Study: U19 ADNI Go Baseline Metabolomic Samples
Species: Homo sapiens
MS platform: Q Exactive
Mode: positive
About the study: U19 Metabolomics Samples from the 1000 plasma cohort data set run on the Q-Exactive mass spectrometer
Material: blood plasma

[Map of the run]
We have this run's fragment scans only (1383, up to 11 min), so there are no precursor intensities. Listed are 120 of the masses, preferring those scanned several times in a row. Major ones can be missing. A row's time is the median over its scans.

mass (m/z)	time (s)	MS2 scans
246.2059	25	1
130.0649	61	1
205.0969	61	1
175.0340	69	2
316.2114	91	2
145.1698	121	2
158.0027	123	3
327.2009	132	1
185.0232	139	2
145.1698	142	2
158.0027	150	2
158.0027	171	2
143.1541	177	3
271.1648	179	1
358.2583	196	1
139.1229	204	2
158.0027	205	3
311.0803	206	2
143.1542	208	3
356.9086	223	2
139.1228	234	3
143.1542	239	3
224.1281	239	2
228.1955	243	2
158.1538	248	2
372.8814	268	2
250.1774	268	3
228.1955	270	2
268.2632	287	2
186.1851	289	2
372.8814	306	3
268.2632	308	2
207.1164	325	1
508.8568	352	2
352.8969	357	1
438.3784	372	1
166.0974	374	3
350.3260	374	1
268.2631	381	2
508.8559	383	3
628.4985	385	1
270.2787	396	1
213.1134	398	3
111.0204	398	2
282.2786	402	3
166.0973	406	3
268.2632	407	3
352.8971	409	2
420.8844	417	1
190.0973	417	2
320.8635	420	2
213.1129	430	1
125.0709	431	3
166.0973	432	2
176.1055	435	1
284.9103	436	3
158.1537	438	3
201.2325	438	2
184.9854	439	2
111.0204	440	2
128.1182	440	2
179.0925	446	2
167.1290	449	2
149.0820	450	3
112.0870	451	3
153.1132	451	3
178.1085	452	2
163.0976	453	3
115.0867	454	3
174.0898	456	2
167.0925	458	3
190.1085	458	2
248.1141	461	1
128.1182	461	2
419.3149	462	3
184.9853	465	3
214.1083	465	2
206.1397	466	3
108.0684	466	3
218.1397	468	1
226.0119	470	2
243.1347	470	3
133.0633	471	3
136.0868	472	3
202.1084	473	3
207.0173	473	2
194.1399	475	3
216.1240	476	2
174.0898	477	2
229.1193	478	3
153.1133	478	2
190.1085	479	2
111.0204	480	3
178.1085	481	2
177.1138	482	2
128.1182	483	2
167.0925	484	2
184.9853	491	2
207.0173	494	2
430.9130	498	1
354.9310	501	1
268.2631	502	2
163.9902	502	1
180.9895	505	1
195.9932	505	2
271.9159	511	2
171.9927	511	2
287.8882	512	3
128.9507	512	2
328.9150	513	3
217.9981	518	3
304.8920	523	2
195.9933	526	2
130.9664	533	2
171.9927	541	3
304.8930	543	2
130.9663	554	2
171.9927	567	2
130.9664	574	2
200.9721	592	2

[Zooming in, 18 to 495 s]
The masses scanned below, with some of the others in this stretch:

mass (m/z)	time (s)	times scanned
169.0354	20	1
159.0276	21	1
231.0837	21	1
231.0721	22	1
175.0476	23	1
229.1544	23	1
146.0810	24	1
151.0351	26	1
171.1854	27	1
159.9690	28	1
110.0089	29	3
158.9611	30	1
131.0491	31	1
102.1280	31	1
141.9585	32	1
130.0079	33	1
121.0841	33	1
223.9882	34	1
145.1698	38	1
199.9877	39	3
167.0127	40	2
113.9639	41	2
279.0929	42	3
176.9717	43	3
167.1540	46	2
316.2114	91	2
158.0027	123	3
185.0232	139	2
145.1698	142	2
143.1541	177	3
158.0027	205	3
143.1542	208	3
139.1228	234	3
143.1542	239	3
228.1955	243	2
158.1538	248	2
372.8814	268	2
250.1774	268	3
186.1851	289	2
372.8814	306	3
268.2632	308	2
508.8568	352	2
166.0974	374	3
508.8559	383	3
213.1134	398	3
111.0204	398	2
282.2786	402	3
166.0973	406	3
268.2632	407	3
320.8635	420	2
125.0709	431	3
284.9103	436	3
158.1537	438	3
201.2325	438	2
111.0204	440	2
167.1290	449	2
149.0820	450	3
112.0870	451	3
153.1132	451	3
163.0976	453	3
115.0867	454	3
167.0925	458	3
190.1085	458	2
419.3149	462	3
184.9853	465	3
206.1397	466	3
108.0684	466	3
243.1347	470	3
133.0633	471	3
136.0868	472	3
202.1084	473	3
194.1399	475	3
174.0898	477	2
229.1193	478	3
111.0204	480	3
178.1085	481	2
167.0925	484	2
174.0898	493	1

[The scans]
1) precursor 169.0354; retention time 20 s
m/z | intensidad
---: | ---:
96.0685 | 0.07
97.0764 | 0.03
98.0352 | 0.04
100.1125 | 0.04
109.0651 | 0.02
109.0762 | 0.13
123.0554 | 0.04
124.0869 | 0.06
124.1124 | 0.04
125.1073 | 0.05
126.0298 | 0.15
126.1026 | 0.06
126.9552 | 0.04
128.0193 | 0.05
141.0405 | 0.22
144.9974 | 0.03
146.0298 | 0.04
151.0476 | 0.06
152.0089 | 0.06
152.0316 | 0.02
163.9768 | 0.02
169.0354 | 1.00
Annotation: [M+H]+ of C5H4N4O3, probably Uric acid, O=c1[nH]c(=O)c2[nH]c(O)nc2[nH]1.

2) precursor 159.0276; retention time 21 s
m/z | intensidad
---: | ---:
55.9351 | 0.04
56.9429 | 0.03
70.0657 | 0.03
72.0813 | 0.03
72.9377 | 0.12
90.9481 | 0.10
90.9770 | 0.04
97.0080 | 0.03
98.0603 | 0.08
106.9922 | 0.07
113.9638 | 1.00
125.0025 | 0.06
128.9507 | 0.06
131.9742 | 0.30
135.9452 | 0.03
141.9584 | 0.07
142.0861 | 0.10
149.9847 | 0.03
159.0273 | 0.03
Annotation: Reads as inorganic or metal-containing ion. A better scan would help confirm this. Estimated probability 0.78.

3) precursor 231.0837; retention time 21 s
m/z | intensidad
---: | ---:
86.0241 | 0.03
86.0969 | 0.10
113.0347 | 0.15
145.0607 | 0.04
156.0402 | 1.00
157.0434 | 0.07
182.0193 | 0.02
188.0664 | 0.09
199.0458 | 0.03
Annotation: By mass alone: 113.0347 C4H5N2O2+. No formula scored well. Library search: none.

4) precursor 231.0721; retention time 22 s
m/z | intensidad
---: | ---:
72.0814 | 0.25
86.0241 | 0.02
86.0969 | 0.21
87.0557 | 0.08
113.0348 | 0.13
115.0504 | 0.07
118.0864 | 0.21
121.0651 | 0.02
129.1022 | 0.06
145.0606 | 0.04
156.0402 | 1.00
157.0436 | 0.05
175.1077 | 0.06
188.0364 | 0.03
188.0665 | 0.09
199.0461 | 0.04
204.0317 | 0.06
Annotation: C7H11N4O5+; most likely C7H10N4O5 as [M+H]+. No structure assigned. Estimated probability 0.88.
Peak formulas, by exact mass: 188.0665 C6H10N3O4+ (loss of HNCO) | 156.0402 C5H6N3O3+ (loss of C2H5NO2) | 145.0606 C5H9N2O3+ (loss of C2H2N2O2) | 115.0504 C4H7N2O2+ (loss of C3H4N2O3) | 113.0348 C4H5N2O2+ (loss of C3H6N2O3) | 87.0557 C3H7N2O+ (loss of C4H4N2O4) | 72.0814 C4H10N+ (loss of C3HN3O5)

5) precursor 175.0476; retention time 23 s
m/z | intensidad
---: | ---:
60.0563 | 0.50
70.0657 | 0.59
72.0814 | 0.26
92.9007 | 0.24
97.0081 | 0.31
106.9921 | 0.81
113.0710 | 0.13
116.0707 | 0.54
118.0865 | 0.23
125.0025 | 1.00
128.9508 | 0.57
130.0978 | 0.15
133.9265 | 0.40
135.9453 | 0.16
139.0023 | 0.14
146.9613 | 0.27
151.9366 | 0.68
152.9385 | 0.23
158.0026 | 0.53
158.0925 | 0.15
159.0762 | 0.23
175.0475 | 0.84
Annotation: Ion formula probably C7H8N2NaO2+. This ion alone may not settle the call. Some main peaks are unassigned, so the spectrum may be mixed.

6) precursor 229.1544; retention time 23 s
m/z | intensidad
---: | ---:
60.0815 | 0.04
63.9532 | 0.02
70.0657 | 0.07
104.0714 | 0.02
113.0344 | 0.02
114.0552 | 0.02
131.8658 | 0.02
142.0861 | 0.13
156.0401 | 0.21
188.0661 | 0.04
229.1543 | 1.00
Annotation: Ion formula C11H21N2O3+; adduct and structure open. Estimated probability 0.97. Class: Carboxylic acids and derivatives. A better scan would help confirm this.
Peak formulas, by exact mass: 229.1543 C11H21N2O3+ (precursor) | 142.0861 C7H12NO2+ (loss of C4H9NO) | 114.0552 C5H8NO2+ (loss of C6H13NO) | 113.0344 C4H5N2O2+ (loss of C7H16O) | 104.0714 C4H10NO2+ (loss of C7H11NO) | 70.0657 C4H8N+ (loss of C7H13NO3) | 60.0815 C3H10N+ (loss of C8H11NO3)

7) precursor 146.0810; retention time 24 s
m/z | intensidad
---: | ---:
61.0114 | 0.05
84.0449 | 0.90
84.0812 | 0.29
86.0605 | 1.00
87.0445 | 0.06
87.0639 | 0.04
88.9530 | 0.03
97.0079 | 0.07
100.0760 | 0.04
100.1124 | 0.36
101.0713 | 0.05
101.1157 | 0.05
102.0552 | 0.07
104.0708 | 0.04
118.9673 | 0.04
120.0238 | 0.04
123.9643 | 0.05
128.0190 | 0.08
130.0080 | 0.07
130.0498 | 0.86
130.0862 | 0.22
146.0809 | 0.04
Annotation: [M+H]+ of C6H11NO3, probably 4-acetamidobutanoate, CC(=O)NCCCC(=O)O. Estimated probability 0.82. Class: Carboxylic acids and derivatives.
Peak formulas, by exact mass: 146.0809 C6H12NO3+ (precursor) | 130.0498 C5H8NO3+ (loss of CH4) | 102.0552 C4H8NO2+ (loss of C2H4O) | 87.0445 C4H7O2+ (piece *CCCC(=O)O) | 86.0605 C4H8NO+ (piece *CCNC(C)=O) | 84.0812 C5H10N+ (loss of CH2O3) | 84.0449 C4H6NO+ (loss of C2H6O2)
Possible structures for C6H11NO3 [M+H]+ (probability): 4-acetamidobutanoate, CC(=O)NCCCC(=O)O: 0.82 | other: 0.18

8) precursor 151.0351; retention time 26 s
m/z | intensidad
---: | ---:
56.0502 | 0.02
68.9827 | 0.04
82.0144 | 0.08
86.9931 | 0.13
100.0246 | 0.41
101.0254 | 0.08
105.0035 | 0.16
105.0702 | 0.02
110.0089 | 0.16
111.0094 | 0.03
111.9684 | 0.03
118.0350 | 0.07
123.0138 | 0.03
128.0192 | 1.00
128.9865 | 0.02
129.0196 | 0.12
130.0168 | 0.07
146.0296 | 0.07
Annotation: Probably not a sample metabolite as such: magnesium adduct ion, MgC5H7N2O2+. Estimated probability 0.79.

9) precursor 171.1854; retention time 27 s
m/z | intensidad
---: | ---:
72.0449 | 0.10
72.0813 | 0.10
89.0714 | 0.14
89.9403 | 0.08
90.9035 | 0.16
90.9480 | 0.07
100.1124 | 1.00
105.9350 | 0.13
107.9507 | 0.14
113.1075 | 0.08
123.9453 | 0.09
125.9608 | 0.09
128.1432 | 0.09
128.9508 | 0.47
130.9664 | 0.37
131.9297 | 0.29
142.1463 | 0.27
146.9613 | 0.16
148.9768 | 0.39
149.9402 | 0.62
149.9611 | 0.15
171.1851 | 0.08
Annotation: C10H23N2+; most likely C10H22N2 as [M+H]+. No structure assigned. Some main peaks are unassigned, so the spectrum may be mixed.

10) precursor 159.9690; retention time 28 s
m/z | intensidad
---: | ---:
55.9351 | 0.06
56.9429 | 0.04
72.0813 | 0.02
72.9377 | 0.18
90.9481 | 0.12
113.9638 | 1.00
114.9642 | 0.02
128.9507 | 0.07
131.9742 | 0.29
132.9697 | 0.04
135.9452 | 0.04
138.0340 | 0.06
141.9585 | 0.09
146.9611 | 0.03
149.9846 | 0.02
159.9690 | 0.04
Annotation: Reads as inorganic or metal-containing ion. Estimated probability 0.80.

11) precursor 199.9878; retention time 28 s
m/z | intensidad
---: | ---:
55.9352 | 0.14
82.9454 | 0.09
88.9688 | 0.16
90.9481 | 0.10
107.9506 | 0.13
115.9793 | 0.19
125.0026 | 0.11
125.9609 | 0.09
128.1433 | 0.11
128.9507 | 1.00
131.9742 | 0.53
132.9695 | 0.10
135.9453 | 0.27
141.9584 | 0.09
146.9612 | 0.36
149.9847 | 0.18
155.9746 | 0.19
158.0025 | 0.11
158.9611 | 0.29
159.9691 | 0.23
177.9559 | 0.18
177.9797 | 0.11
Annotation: Reads as inorganic or metal-containing ion. Estimated probability 0.80.

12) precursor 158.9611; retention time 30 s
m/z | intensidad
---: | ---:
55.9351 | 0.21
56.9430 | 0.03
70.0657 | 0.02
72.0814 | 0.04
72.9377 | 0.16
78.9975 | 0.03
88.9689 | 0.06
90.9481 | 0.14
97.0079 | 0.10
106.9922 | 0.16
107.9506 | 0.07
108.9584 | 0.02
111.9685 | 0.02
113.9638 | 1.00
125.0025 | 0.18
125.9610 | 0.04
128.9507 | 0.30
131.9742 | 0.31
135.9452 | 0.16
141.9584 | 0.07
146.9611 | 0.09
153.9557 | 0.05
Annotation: Reads as inorganic or metal-containing ion. Estimated probability 0.80.

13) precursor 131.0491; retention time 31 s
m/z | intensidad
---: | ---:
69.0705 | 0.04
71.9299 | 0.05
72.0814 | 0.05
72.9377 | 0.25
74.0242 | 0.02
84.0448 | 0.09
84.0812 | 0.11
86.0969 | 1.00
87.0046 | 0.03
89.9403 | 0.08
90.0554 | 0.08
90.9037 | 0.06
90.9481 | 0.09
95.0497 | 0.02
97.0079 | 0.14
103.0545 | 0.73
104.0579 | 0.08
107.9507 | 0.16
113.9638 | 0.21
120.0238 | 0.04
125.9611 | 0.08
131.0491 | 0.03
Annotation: Precursor loses CO to 103.0545. By mass alone: 103.0545 C8H7+, 84.0812 C5H10N+. No formula scored well. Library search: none.

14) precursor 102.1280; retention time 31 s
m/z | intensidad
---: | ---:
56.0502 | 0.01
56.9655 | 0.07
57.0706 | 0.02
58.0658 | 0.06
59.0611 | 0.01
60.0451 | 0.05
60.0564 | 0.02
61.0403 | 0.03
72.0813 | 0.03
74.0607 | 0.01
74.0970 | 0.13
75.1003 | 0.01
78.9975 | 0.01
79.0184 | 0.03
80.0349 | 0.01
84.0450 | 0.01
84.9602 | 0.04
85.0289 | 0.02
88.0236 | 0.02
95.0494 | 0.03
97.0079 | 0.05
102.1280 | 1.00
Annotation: Tentatively Triethylamine, CCN(CC)CC (C6H15N, [M+H]+).

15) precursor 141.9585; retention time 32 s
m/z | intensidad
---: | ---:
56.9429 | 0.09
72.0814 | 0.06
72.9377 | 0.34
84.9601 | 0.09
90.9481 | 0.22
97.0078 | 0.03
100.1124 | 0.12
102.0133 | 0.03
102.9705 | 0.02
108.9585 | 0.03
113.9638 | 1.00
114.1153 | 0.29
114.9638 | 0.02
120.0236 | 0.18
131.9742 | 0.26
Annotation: Reads as inorganic or metal-containing ion. Estimated probability 0.80.

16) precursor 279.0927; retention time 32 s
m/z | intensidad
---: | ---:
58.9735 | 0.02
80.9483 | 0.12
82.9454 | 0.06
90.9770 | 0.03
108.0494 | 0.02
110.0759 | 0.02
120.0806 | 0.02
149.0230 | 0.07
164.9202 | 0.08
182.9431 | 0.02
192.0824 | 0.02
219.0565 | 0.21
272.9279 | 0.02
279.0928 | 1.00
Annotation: By mass alone: 120.0806 C8H10N+. No formula scored well. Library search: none.

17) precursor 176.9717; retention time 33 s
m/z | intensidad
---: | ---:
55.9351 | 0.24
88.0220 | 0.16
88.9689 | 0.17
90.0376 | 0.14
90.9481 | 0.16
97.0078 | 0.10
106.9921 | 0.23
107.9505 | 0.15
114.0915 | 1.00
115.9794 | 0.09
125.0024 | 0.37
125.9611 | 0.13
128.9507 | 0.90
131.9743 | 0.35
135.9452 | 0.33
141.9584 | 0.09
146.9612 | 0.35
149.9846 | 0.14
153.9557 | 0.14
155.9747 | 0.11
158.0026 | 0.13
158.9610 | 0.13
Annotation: Reads as inorganic or metal-containing ion. Estimated probability 0.80.

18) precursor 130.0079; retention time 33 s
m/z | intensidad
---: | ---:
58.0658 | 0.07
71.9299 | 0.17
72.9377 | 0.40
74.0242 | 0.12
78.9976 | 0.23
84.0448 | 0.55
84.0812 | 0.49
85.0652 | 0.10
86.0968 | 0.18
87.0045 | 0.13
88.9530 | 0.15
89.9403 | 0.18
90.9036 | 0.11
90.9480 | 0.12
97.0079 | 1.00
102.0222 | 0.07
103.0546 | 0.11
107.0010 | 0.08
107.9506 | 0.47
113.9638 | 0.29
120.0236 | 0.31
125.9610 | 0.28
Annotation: No formula scored well. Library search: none.

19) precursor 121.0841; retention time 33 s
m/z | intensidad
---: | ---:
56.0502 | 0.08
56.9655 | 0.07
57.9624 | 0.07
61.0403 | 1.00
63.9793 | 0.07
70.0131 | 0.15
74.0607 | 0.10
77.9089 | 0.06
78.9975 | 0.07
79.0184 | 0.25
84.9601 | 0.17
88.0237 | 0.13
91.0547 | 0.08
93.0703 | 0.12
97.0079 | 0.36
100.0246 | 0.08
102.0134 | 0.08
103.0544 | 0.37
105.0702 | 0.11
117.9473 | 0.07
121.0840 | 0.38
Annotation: No formula scored well. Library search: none.

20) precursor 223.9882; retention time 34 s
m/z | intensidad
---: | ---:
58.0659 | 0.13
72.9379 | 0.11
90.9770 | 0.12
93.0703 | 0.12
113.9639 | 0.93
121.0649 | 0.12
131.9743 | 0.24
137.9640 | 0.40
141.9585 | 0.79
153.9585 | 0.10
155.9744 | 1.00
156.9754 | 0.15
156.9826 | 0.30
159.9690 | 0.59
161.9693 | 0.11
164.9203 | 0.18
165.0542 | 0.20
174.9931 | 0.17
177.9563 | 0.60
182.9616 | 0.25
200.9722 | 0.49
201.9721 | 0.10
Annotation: Reads as inorganic or metal-containing ion. Estimated probability 0.80.

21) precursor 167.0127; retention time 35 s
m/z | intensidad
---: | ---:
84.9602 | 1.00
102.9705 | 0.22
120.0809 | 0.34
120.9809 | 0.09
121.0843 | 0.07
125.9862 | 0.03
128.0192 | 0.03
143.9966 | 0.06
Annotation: Probably not a sample metabolite as such: calcium adduct ion, CaC5H7N2O2+. Estimated probability 0.86.

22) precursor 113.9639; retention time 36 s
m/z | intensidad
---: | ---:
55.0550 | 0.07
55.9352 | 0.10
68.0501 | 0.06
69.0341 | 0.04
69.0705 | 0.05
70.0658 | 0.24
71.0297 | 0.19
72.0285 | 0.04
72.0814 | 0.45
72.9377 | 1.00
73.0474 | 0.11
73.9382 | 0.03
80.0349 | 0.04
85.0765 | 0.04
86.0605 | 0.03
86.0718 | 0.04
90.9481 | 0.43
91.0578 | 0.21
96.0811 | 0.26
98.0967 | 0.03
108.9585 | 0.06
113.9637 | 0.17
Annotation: Probably not a sample metabolite as such: iron adduct ion, FeC2H4NO+. Estimated probability 0.97.

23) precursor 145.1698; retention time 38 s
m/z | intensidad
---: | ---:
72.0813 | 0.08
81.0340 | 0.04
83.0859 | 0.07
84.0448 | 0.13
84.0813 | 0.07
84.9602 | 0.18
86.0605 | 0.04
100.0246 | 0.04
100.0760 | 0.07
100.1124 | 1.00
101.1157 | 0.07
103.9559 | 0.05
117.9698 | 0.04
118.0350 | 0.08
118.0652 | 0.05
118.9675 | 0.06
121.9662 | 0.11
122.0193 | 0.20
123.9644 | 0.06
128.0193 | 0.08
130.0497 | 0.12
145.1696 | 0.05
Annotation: C8H21N2+; most likely C8H20N2 as [M+H]+. No structure assigned. Estimated probability 0.89. Class: Organonitrogen compounds.
Peak formulas, by exact mass: 145.1696 C8H21N2+ (precursor) | 100.1124 C6H14N+ (loss of C2H7N) | 72.0813 C4H10N+ (loss of C4H11N)

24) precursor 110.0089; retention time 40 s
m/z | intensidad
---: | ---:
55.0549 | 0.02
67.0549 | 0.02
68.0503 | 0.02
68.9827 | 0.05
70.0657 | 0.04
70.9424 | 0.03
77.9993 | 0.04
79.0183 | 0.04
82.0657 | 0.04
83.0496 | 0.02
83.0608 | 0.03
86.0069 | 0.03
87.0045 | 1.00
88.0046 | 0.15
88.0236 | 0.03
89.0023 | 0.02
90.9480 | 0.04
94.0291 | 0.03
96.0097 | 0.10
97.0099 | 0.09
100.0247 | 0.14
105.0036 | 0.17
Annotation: Probably not a sample metabolite as such: magnesium adduct ion, MgC3H4NO2+. Estimated probability 0.94.

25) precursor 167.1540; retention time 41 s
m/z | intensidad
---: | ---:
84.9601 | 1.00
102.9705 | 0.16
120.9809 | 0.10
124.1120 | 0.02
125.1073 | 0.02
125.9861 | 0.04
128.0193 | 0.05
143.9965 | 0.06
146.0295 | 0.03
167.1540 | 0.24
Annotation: Ion formula probably C10H19N2+. This spectrum alone may not be enough to confirm it. Some main peaks are unassigned, so the spectrum may be mixed.

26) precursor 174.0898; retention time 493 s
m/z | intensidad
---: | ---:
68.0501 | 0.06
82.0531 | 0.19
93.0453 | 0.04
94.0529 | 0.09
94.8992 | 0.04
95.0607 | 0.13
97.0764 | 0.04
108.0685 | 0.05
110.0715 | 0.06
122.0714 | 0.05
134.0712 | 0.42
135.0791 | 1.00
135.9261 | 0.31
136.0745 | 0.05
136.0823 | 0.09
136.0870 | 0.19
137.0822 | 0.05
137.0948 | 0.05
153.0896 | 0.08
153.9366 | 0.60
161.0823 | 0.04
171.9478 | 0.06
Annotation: By mass alone: 134.0712 C7H8N3+, 95.0607 C5H7N2+. No formula scored well. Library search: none.

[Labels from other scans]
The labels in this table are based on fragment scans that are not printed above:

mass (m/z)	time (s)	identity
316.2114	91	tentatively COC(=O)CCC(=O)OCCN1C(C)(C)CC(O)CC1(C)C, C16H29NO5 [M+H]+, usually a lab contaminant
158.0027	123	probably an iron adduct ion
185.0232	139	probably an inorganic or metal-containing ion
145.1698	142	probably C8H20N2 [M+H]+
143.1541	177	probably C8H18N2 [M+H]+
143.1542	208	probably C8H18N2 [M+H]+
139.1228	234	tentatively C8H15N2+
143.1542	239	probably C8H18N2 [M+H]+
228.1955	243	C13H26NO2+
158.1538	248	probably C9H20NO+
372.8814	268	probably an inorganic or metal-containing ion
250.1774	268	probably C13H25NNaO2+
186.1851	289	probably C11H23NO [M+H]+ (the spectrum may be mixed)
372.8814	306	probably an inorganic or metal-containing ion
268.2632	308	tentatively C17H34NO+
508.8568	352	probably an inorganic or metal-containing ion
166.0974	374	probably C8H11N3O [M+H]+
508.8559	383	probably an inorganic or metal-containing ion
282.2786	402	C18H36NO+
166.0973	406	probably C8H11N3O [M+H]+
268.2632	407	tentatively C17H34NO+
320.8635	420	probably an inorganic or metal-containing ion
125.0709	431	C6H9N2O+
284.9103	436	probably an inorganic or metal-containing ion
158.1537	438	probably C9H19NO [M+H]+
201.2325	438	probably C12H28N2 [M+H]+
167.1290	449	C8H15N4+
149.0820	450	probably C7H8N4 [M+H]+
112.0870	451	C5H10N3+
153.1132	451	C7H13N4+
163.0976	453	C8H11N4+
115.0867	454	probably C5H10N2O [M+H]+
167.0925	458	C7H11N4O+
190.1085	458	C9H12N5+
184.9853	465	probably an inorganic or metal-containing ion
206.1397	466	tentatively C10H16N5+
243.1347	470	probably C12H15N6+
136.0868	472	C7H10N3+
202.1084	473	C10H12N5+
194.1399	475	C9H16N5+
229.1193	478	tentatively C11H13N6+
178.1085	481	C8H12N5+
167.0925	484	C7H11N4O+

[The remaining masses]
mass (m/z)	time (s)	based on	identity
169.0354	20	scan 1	likely Uric acid, C5H4N4O3 [M+H]+
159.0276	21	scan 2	probably an inorganic or metal-containing ion
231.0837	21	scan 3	unassigned
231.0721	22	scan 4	probably C7H10N4O5 [M+H]+
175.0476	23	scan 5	tentatively C7H8N2NaO2+ (the spectrum may be mixed)
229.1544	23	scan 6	probably C11H21N2O3+
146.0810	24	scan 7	likely 4-acetamidobutanoate, C6H11NO3 [M+H]+
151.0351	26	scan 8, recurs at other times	probably a magnesium adduct ion (perhaps background, or a peak's tail)
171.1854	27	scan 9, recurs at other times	probably C10H22N2 [M+H]+ (the spectrum may be mixed) (perhaps background, or a peak's tail)
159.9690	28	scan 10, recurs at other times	probably an inorganic or metal-containing ion (perhaps background, or a peak's tail)
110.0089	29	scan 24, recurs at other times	probably a magnesium adduct ion (perhaps background, or a peak's tail)
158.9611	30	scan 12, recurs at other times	probably an inorganic or metal-containing ion (perhaps background, or a peak's tail)
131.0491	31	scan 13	unassigned
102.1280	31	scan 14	tentatively Triethylamine, C6H15N [M+H]+, usually a lab contaminant
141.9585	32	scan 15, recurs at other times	probably an inorganic or metal-containing ion (perhaps background, or a peak's tail)
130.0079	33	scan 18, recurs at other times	unassigned (perhaps background, or a peak's tail)
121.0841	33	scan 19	unassigned
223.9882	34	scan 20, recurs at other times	probably an inorganic or metal-containing ion (perhaps background, or a peak's tail)
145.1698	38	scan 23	probably C8H20N2 [M+H]+
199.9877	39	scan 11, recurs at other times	probably an inorganic or metal-containing ion (perhaps background, or a peak's tail)
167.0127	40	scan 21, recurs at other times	probably a calcium adduct ion (perhaps background, or a peak's tail)
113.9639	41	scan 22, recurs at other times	probably an iron adduct ion (perhaps background, or a peak's tail)
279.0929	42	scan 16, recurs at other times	unassigned (perhaps background, or a peak's tail)
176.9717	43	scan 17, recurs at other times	probably an inorganic or metal-containing ion (perhaps background, or a peak's tail)
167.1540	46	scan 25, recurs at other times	tentatively C10H19N2+ (the spectrum may be mixed) (perhaps background, or a peak's tail)
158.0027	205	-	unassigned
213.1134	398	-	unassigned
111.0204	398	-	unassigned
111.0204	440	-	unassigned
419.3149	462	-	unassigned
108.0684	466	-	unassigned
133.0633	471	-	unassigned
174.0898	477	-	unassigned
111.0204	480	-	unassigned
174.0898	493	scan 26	unassigned